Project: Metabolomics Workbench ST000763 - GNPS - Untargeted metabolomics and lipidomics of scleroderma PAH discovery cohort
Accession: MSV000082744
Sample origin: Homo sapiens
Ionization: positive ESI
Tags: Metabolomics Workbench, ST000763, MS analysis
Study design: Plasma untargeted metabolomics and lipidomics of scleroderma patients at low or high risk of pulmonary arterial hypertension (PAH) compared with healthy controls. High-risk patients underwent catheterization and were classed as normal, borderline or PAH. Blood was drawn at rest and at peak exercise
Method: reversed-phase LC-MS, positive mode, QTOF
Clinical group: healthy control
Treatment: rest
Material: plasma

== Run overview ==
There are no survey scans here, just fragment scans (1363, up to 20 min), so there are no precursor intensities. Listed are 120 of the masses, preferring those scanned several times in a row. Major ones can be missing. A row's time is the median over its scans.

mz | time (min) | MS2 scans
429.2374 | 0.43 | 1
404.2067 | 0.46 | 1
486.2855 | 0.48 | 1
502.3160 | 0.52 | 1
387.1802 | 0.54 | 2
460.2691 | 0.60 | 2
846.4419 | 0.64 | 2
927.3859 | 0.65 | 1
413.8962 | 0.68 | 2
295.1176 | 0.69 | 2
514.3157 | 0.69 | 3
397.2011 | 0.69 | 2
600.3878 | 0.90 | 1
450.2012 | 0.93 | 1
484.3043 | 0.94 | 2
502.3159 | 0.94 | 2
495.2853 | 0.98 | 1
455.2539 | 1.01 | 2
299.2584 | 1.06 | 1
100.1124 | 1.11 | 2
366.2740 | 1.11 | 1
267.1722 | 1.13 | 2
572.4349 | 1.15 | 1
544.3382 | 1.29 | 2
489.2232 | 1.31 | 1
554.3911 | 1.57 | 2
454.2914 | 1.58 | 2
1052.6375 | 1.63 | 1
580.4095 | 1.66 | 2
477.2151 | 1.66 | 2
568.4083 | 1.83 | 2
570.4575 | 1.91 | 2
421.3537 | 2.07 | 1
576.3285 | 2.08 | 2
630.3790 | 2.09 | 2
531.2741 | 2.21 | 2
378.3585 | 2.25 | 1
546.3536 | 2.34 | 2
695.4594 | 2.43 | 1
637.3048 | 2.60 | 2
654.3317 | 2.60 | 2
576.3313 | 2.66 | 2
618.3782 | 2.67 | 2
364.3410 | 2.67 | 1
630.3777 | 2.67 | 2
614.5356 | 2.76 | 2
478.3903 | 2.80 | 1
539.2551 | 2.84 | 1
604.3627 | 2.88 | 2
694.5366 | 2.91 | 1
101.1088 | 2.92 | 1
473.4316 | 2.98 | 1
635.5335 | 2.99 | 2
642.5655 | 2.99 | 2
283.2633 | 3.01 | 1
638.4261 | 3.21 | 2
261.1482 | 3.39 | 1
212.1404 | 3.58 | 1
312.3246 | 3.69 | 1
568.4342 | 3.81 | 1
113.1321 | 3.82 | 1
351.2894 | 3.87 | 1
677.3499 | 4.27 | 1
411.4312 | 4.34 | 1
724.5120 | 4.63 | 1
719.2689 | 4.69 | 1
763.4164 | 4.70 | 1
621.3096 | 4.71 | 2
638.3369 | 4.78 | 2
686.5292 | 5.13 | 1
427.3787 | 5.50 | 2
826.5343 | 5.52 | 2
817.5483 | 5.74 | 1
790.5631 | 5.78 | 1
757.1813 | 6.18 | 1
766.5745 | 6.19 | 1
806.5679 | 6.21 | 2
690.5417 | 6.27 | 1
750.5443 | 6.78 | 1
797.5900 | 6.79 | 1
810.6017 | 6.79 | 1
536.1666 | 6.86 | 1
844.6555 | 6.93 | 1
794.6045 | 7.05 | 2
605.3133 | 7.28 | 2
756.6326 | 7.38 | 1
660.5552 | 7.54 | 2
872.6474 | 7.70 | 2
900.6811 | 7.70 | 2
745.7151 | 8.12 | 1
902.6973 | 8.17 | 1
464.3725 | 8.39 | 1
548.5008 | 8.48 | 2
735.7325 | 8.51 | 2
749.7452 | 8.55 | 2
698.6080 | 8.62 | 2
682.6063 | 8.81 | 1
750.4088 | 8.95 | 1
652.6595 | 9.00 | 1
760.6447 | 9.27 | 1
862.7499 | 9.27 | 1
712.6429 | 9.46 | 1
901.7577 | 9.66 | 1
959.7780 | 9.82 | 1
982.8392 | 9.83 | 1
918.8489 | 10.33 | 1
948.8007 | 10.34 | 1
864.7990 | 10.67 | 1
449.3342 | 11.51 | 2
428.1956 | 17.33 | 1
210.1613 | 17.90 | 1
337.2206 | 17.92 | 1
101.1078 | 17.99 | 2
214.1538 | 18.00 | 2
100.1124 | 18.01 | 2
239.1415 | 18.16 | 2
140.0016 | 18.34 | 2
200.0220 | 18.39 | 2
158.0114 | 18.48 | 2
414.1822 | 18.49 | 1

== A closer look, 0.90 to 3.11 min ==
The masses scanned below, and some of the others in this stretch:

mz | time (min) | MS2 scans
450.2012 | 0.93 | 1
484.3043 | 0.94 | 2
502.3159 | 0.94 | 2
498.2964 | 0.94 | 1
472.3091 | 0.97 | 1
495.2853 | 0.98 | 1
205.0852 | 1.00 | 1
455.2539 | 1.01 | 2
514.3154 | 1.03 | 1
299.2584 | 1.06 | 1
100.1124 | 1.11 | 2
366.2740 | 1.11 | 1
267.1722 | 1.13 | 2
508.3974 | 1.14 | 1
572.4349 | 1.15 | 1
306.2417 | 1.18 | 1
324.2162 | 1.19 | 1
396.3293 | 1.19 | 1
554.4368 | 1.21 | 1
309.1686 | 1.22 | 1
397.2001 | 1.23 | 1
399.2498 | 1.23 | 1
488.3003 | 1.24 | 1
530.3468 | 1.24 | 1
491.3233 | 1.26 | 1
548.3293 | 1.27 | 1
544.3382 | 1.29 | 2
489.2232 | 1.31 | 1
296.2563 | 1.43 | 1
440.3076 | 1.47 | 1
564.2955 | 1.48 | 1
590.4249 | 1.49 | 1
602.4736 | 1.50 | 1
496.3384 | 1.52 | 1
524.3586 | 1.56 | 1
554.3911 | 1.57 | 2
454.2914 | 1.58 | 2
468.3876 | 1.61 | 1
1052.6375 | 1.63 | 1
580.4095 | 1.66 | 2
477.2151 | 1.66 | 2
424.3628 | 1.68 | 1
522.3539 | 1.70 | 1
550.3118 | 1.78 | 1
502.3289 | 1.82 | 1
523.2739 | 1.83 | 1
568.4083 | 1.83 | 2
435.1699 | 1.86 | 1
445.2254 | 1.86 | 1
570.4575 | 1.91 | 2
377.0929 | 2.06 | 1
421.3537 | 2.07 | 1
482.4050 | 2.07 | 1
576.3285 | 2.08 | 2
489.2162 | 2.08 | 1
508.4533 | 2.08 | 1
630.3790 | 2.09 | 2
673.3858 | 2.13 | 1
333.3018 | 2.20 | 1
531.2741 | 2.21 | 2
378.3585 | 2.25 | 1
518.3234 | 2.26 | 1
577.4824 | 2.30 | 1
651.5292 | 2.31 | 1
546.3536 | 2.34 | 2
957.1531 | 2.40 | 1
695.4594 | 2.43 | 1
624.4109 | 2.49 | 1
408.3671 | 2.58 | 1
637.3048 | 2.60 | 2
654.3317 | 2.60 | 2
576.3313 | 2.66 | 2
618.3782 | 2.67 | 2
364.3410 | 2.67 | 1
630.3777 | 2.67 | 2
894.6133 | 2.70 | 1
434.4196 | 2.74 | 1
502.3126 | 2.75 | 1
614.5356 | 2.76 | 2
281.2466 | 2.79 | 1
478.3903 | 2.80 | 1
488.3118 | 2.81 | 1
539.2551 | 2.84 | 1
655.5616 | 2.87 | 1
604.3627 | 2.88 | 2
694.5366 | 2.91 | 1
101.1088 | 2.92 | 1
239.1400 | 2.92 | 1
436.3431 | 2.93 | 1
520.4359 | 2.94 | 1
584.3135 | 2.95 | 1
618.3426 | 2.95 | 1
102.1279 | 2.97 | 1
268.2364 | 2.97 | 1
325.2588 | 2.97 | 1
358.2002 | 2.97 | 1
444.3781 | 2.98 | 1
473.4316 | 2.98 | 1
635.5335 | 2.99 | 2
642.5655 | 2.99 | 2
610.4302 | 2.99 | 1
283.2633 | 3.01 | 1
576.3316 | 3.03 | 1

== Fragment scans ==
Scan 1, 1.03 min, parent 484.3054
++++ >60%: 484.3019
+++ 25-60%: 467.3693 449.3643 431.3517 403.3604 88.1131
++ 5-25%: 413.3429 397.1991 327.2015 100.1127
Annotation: Small ions: 100.1127 C6H14N+, 88.1131 C5H14N+.

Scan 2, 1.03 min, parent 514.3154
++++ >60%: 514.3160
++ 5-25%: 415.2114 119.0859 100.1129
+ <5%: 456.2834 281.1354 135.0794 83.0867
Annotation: Best ion formula, uncertain: C30H44NO6+. This scan alone may not settle the call.
Peak assignments:
  514.3160 precursor
  415.2114 C24H31O6+
  135.0794 C9H11O+
  119.0859 C9H11+
  100.1129 C6H14N+
  83.0867 C6H11+

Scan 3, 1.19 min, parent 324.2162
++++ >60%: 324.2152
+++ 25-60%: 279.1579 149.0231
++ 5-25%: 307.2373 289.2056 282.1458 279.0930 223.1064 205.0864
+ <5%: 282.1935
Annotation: Ion formula C18H30NO4+; adduct and structure open. This scan alone may not settle the call.
Peak assignments:
  324.2152 precursor
  289.2056 C18H27NO2+•
  279.1579 C16H23O4+
  149.0231 C8H5O3+

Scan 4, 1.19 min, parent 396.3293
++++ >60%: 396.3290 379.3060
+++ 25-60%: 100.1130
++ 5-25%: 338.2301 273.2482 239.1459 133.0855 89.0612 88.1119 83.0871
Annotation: Best ion formula, uncertain: C20H46NO6+. This scan alone may not settle the call.
Peak assignments:
  396.3290 precursor
  379.3060 C20H43O6+
  133.0855 C6H13O3+

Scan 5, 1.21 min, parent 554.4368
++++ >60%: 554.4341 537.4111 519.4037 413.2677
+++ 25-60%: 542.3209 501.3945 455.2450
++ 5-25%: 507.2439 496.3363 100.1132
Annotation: Mass differences fit NH3 to 537.4111. Small ions: 100.1132 C6H14N+.

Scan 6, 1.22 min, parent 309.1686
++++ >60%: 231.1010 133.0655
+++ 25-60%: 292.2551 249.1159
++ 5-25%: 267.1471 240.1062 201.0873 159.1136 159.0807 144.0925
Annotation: Best ion formula, uncertain: C17H25O5+. This scan alone may not settle the call.
Peak assignments:
  231.1010 C14H15O3+
  159.0807 C11H11O+
  144.0925 C11H12+•
  133.0655 C9H9O+

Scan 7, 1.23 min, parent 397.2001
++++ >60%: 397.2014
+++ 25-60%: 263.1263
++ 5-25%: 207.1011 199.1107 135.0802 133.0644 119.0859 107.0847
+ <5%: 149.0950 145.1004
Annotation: Best ion formula, uncertain: C24H29O5+.
Candidates for C24H30O6 [M+H-H2O]+, with the chance of each:
  Dimethyldibenzylidene sorbitol, Cc1ccc(C2OC3COC(c4ccc(C)c(C)c4)OC3C(C(O)CO)O2)cc1C 10%
  Cc1cc(C)cc(C2OC3COC(c4cc(C)cc(C)c4)OC3C(C(O)CO)O2)c1 3%
  other 87%
Peak assignments:
  397.2014 precursor
  263.1263 C15H19O4+
  207.1011 C12H15O3+
  199.1107 C14H15O+
  145.1004 C11H13+
  135.0802 C9H11O+
  133.0644 C9H9O+
  119.0859 C9H11+
  107.0847 C8H11+

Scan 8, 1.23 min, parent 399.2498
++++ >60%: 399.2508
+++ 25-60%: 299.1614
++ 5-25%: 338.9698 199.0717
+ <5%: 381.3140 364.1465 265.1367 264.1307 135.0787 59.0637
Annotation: [M+H]+ of C18H39O7P; best candidate, uncertain: Tri(butoxyethyl)phosphate, CCCCOCCOP(=O)(OCCOCCCC)OCCOCCCC.
Candidates for C18H39O7P [M+H]+, with the chance of each:
  Tri(butoxyethyl)phosphate, CCCCOCCOP(=O)(OCCOCCCC)OCCOCCCC 67%
  tris[1-(2-methylpropoxy)ethyl] phosphate, CC(C)COC(C)OP(=O)(OC(C)OCC(C)C)OC(C)OCC(C)C 7%
  other 26%
Peak assignments:
  399.2508 precursor
  299.1614 C12H28O6P+
  199.0717 C6H16O5P+

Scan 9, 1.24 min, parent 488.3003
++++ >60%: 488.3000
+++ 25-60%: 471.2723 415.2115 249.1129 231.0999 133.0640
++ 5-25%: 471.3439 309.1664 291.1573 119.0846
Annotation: Best ion formula, uncertain: C28H42NO6+.
Peak assignments:
  488.3000 precursor
  471.2723 C28H39O6+
  415.2115 C24H31O6+
  291.1573 C17H23O4+
  249.1129 C14H17O4+
  133.0640 C9H9O+
  119.0846 C9H11+

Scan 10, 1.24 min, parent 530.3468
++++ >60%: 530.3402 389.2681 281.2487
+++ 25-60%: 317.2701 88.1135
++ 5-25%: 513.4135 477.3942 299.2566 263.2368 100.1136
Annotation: Formula candidates: C31H48NO6+ 0.36.

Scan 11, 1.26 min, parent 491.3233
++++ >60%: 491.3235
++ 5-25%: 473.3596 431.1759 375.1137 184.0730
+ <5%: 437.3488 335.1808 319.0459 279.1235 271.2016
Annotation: Not annotated.

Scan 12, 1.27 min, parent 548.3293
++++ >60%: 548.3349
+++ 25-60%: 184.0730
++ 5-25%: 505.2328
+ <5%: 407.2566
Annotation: C27H51NO8P+; most likely C27H50NO8P as [M+H]+. No structure assigned.
Peak assignments:
  548.3349 precursor
  407.2566 C20H40O6P+
  184.0730 C5H15NO4P+

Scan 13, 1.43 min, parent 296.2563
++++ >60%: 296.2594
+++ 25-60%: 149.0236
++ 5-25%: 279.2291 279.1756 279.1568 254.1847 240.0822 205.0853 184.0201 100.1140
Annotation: Best ion formula, uncertain: C18H34NO2+. This scan alone may not settle the call.

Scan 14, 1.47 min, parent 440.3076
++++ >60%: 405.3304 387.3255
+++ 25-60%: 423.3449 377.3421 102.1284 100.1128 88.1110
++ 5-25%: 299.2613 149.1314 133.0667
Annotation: Small ions: 102.1284 C6H16N+, 100.1128 C6H14N+, 88.1110 C5H14N+.

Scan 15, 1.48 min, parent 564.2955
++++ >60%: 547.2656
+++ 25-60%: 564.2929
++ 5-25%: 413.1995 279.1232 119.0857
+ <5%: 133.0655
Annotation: Best ion formula, uncertain: C33H42NO7+.
Peak assignments:
  564.2929 precursor
  547.2656 C33H39O7+
  279.1232 C15H19O5+
  133.0655 C9H9O+
  119.0857 C9H11+

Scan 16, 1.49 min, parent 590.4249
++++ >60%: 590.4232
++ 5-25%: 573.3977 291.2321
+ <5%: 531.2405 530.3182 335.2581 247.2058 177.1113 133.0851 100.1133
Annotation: [M+NH4]+ of C31H56O9; a weak lead is CCCCCCCCCc1ccc(OCCOCCOCCOCCOCCOCCOCCOCCO)cc1 or something close to it.
Candidates for C31H56O9 [M+NH4]+, with the chance of each:
  CCCCCCCCCc1ccc(OCCOCCOCCOCCOCCOCCOCCOCCO)cc1 43%
  CCCCCCC(C)(C)c1ccc(OCCOCCOCCOCCOCCOCCOCCOCCO)cc1 11%
  CCCCC(CCCC)c1ccc(OCCOCCOCCOCCOCCOCCOCCOCCO)cc1 4%
  CCC(C)CCC(CC)c1ccc(OCCOCCOCCOCCOCCOCCOCCOCCO)cc1 4%
  other 38%
Peak assignments:
  590.4232 precursor
  573.3977 C31H57O9+
  291.2321 C19H31O2+
  247.2058 C17H27O+

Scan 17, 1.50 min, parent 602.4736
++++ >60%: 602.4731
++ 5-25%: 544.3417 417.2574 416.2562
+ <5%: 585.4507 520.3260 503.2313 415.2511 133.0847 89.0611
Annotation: Best ion formula, uncertain: C30H66NO10+. The selected precursor is its M+2 isotope peak.

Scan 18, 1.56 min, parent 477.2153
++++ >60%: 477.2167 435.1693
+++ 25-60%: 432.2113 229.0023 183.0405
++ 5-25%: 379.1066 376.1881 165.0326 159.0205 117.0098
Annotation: Best ion formula, uncertain: C22H39O7P2+.
Peak assignments:
  477.2167 precursor
  435.1693 C19H33O7P2+
  379.1066 C15H25O7P2+
  229.0023 C5H11O6P2+
  159.0205 C6H8O3P+

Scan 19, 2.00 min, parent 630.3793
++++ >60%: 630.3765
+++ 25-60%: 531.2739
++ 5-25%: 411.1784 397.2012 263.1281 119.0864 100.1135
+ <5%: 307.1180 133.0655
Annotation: Small ions: 119.0864 C9H11+. Formula candidates: C39H52NO6+ 0.15.

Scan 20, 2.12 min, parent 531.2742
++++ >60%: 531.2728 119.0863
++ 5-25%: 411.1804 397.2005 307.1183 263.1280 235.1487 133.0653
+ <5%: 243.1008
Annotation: Best ion formula, uncertain: C33H39O6+. This ion alone may not settle the call.
Peak assignments:
  531.2728 precursor
  411.1804 C24H27O6+
  397.2005 C24H29O5+
  307.1183 C16H19O6+
  263.1280 C15H19O4+
  243.1008 C15H15O3+
  235.1487 C18H19+
  133.0653 C9H9O+
  119.0863 C9H11+

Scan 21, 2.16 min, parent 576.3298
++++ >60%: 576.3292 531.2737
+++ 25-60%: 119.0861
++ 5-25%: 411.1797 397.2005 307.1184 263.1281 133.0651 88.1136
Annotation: Mass differences fit C2H7N to 531.2737. Small ions: 119.0861 C9H11+. Formula candidates: C28H51NO9P+ 0.41; C35H46NO6+ 0.13.

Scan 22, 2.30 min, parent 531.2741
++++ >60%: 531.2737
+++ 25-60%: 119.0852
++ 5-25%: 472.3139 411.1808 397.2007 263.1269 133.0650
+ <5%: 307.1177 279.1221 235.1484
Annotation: Best ion formula, uncertain: C33H39O6+. This ion alone may not settle the call.
Peak assignments:
  531.2737 precursor
  411.1808 C24H27O6+
  397.2007 C24H29O5+
  307.1177 C16H19O6+
  279.1221 C15H19O5+
  263.1269 C15H19O4+
  235.1484 C18H19+
  133.0650 C9H9O+
  119.0852 C9H11+

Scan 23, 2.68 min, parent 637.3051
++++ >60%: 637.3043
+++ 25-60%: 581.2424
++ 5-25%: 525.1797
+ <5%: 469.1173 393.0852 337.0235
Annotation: Best ion formula, uncertain: C33H51O8P2+. This ion alone may not settle the call.
Peak assignments:
  637.3043 precursor
  581.2424 C29H43O8P2+
  525.1797 C25H35O8P2+
  469.1173 C21H27O8P2+
  393.0852 C15H23O8P2+
  337.0235 C11H15O8P2+

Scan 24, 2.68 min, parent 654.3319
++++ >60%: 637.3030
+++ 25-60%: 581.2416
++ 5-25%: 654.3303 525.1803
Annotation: Best ion formula, uncertain: C33H54NO8P2+.
Candidates for C33H50O8P2 [M+NH4]+, with the chance of each:
  CC(C)(C)c1ccc(OP2(=O)OCC3(CO2)COP(=O)(Oc2ccc(C(C)(C)C)cc2C(C)(C)C)OC3)c(C(C)(C)C)c1 38%
  other 62%
Peak assignments:
  654.3303 precursor
  637.3030 C33H51O8P2+
  581.2416 C29H43O8P2+
  525.1803 C25H35O8P2+

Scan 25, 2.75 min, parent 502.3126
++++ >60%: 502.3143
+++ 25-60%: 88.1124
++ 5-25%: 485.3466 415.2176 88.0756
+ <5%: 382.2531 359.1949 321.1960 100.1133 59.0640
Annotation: Small ions: 100.1133 C6H14N+, 88.1124 C5H14N+, 88.0756 C4H10NO+.

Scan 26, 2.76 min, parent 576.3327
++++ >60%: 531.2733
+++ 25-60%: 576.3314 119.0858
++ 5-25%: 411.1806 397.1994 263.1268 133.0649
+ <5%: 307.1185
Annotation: Mass differences fit C2H7N to 531.2733. Small ions: 119.0858 C9H11+. Formula candidates: C35H46NO6+ 0.21.

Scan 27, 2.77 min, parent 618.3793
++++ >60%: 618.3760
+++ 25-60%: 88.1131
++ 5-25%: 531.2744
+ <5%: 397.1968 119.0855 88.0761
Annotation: Small ions: 88.1131 C5H14N+, 88.0761 C4H10NO+.

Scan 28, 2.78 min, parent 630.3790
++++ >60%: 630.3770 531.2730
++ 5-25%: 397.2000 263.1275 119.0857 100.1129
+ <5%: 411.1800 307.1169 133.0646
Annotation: Small ions: 119.0857 C9H11+, 100.1129 C6H14N+. Formula candidates: C39H52NO6+ 0.22.

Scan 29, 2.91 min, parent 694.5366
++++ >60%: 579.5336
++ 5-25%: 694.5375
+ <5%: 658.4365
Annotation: Best ion formula, uncertain: C37H77NO8P+. This scan alone may not settle the call.

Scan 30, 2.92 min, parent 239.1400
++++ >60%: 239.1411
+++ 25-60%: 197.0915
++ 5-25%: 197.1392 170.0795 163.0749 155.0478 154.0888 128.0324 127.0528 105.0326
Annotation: No annotation.

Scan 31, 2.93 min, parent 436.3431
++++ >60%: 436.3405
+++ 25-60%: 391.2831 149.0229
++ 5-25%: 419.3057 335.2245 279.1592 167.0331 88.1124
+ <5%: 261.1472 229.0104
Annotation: C26H46NO4+; most likely C26H42O4 as [M+NH4]+. No structure assigned.
Peak assignments:
  436.3405 precursor
  391.2831 C24H39O4+
  279.1592 C16H23O4+
  167.0331 C8H7O4+
  149.0229 C8H5O3+

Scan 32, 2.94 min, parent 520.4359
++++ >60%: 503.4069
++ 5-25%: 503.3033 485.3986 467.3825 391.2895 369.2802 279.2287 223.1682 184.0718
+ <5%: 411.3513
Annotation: Mass differences fit H2O + NH3 to 485.3986. Formula candidates: C32H58NO4+ 0.95. Assuming C32H58NO4+: assigned product ions: 503.4069 C32H55O4+, 485.3986 C32H53O3+, 223.1682 C14H23O2+.

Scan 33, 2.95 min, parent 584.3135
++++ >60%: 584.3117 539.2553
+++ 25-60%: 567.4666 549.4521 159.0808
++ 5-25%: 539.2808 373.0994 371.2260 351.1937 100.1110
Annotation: Mass differences fit C2H7N to 539.2553. Small ions: 100.1110 C6H14N+.

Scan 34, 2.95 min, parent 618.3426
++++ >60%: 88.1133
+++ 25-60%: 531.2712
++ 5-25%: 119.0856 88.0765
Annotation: Small ions: 119.0856 C9H11+, 88.1133 C5H14N+, 88.0765 C4H10NO+. Formula candidates: C37H48NO7+ 0.19.

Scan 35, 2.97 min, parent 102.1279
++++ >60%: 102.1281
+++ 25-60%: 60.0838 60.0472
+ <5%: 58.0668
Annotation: Best ion formula, uncertain: C6H16N+.

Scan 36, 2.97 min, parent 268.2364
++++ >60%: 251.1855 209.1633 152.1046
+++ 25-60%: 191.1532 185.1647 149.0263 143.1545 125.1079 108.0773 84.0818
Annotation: Mass differences fit C3H9N to 209.1633. Small ions: 143.1545 C8H19N2+.

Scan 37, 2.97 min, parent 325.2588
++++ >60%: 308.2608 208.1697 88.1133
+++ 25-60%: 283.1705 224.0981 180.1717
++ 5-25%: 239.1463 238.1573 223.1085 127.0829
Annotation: Small ions: 88.1133 C5H14N+.

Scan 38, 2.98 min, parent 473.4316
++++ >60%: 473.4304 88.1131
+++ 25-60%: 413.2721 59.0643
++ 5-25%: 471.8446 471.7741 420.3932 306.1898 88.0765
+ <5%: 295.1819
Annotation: Small ions: 88.1131 C5H14N+, 88.0765 C4H10NO+.

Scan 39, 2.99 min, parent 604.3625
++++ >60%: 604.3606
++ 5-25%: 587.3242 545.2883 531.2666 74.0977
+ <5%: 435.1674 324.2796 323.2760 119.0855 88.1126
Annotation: Mass differences fit C3H9N to 545.2883. Small ions: 119.0855 C9H11+, 88.1126 C5H14N+.

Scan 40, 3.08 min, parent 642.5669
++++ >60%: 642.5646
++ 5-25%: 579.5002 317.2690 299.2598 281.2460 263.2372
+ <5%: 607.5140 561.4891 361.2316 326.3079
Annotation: Best ion formula, uncertain: C38H76NO6+.
Candidates for C38H72O6 [M+NH4]+, with the chance of each:
  4,7-di(decanoyloxy)octyl decanoate, CCCCCCCCCC(=O)OCCCC(CCC(C)OC(=O)CCCCCCCCC)OC(=O)CCCCCCCCC 10%
  other 90%
Peak assignments:
  642.5646 precursor
  579.5002 C36H67O5+
  561.4891 C36H65O4+
  317.2690 C18H37O4+
  299.2598 C18H35O3+
  281.2460 C18H33O2+
  263.2372 C18H31O+

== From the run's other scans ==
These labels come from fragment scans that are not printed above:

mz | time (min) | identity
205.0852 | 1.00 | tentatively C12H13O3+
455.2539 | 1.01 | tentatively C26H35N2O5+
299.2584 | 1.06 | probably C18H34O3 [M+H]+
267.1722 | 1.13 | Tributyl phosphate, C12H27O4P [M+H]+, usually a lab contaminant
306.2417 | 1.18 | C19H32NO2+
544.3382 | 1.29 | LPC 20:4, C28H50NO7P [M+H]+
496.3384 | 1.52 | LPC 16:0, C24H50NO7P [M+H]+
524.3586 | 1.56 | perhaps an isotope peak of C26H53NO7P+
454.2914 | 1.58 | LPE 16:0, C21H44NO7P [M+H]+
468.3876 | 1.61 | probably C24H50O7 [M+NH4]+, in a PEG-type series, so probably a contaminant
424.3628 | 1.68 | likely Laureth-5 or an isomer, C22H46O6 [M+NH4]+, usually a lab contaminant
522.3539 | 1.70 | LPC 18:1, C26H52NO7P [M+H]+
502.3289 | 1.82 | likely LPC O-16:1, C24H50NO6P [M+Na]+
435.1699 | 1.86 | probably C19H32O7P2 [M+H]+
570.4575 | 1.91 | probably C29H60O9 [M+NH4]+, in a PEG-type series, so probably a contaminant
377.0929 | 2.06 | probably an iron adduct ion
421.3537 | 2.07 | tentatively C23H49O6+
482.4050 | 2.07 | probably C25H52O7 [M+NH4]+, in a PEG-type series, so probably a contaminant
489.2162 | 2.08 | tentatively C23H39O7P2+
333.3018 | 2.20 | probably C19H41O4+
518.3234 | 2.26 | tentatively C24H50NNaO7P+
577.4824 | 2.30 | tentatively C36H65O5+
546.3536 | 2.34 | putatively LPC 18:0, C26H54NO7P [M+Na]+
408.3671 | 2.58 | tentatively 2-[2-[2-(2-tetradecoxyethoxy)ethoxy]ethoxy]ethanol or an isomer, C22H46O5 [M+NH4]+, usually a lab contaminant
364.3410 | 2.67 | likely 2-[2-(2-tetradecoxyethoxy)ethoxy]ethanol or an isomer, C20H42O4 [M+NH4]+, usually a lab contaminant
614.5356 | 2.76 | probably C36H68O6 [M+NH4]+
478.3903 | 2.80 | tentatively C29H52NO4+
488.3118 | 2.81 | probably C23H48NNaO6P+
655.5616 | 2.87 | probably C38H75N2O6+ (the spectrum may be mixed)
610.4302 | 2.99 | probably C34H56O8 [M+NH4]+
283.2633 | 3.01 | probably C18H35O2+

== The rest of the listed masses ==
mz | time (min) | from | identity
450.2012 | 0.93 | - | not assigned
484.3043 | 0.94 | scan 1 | not assigned
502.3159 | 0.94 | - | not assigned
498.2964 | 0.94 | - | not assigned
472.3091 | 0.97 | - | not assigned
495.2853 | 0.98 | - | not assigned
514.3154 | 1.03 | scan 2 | tentatively C30H44NO6+
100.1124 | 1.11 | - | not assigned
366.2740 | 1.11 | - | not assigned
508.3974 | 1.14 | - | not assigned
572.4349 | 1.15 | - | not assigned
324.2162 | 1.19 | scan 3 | probably C18H30NO4+
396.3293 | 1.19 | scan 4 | tentatively C20H46NO6+
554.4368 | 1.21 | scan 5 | not assigned
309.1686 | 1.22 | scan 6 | tentatively C17H25O5+
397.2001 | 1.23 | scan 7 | tentatively C24H29O5+
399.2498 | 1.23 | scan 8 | tentatively Tri(butoxyethyl)phosphate, C18H39O7P [M+H]+, usually a lab contaminant
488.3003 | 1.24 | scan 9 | tentatively C28H42NO6+
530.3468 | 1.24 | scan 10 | not assigned
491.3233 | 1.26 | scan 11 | not assigned
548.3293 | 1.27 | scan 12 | probably C27H50NO8P [M+H]+
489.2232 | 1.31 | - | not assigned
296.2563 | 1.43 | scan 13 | tentatively C18H34NO2+
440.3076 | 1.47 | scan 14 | not assigned
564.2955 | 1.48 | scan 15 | tentatively C33H42NO7+
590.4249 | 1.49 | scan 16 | tentatively CCCCCCCCCc1ccc(OCCOCCOCCOCCOCCOCCOCCOCCO)cc1 or an isomer, C31H56O9 [M+NH4]+, usually a lab contaminant
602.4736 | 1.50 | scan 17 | perhaps an isotope peak of C30H66NO10+
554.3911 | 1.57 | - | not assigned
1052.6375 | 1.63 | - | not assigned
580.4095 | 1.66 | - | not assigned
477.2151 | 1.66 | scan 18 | tentatively C22H39O7P2+
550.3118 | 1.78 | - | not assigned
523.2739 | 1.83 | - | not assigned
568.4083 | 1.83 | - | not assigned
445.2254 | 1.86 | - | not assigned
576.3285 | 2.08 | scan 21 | not assigned
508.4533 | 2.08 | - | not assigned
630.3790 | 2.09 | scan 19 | not assigned
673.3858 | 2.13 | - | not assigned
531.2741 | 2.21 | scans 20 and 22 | tentatively C33H39O6+
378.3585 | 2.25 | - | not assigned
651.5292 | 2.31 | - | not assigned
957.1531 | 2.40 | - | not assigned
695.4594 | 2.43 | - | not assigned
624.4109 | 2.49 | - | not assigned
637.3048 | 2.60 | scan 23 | tentatively C33H51O8P2+
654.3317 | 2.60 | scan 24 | tentatively C33H54NO8P2+
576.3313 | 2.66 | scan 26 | not assigned
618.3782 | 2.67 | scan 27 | not assigned
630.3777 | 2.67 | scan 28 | not assigned
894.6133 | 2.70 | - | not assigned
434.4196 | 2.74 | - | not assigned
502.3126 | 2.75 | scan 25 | not assigned
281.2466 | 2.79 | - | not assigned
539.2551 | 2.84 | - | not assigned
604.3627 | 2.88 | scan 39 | not assigned
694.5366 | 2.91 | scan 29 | tentatively C37H77NO8P+
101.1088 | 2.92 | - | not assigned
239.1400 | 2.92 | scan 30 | not assigned
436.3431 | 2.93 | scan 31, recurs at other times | probably C26H42O4 [M+NH4]+ (perhaps background, or a peak's tail)
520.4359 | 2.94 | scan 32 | not assigned
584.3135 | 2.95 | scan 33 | not assigned
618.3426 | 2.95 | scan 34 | not assigned
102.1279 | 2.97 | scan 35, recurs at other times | tentatively C6H16N+ (perhaps background, or a peak's tail)
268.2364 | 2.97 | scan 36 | not assigned
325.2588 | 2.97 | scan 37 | not assigned
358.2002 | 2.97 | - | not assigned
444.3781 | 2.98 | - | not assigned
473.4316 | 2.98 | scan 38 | not assigned
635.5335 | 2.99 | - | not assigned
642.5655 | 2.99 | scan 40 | tentatively C38H76NO6+
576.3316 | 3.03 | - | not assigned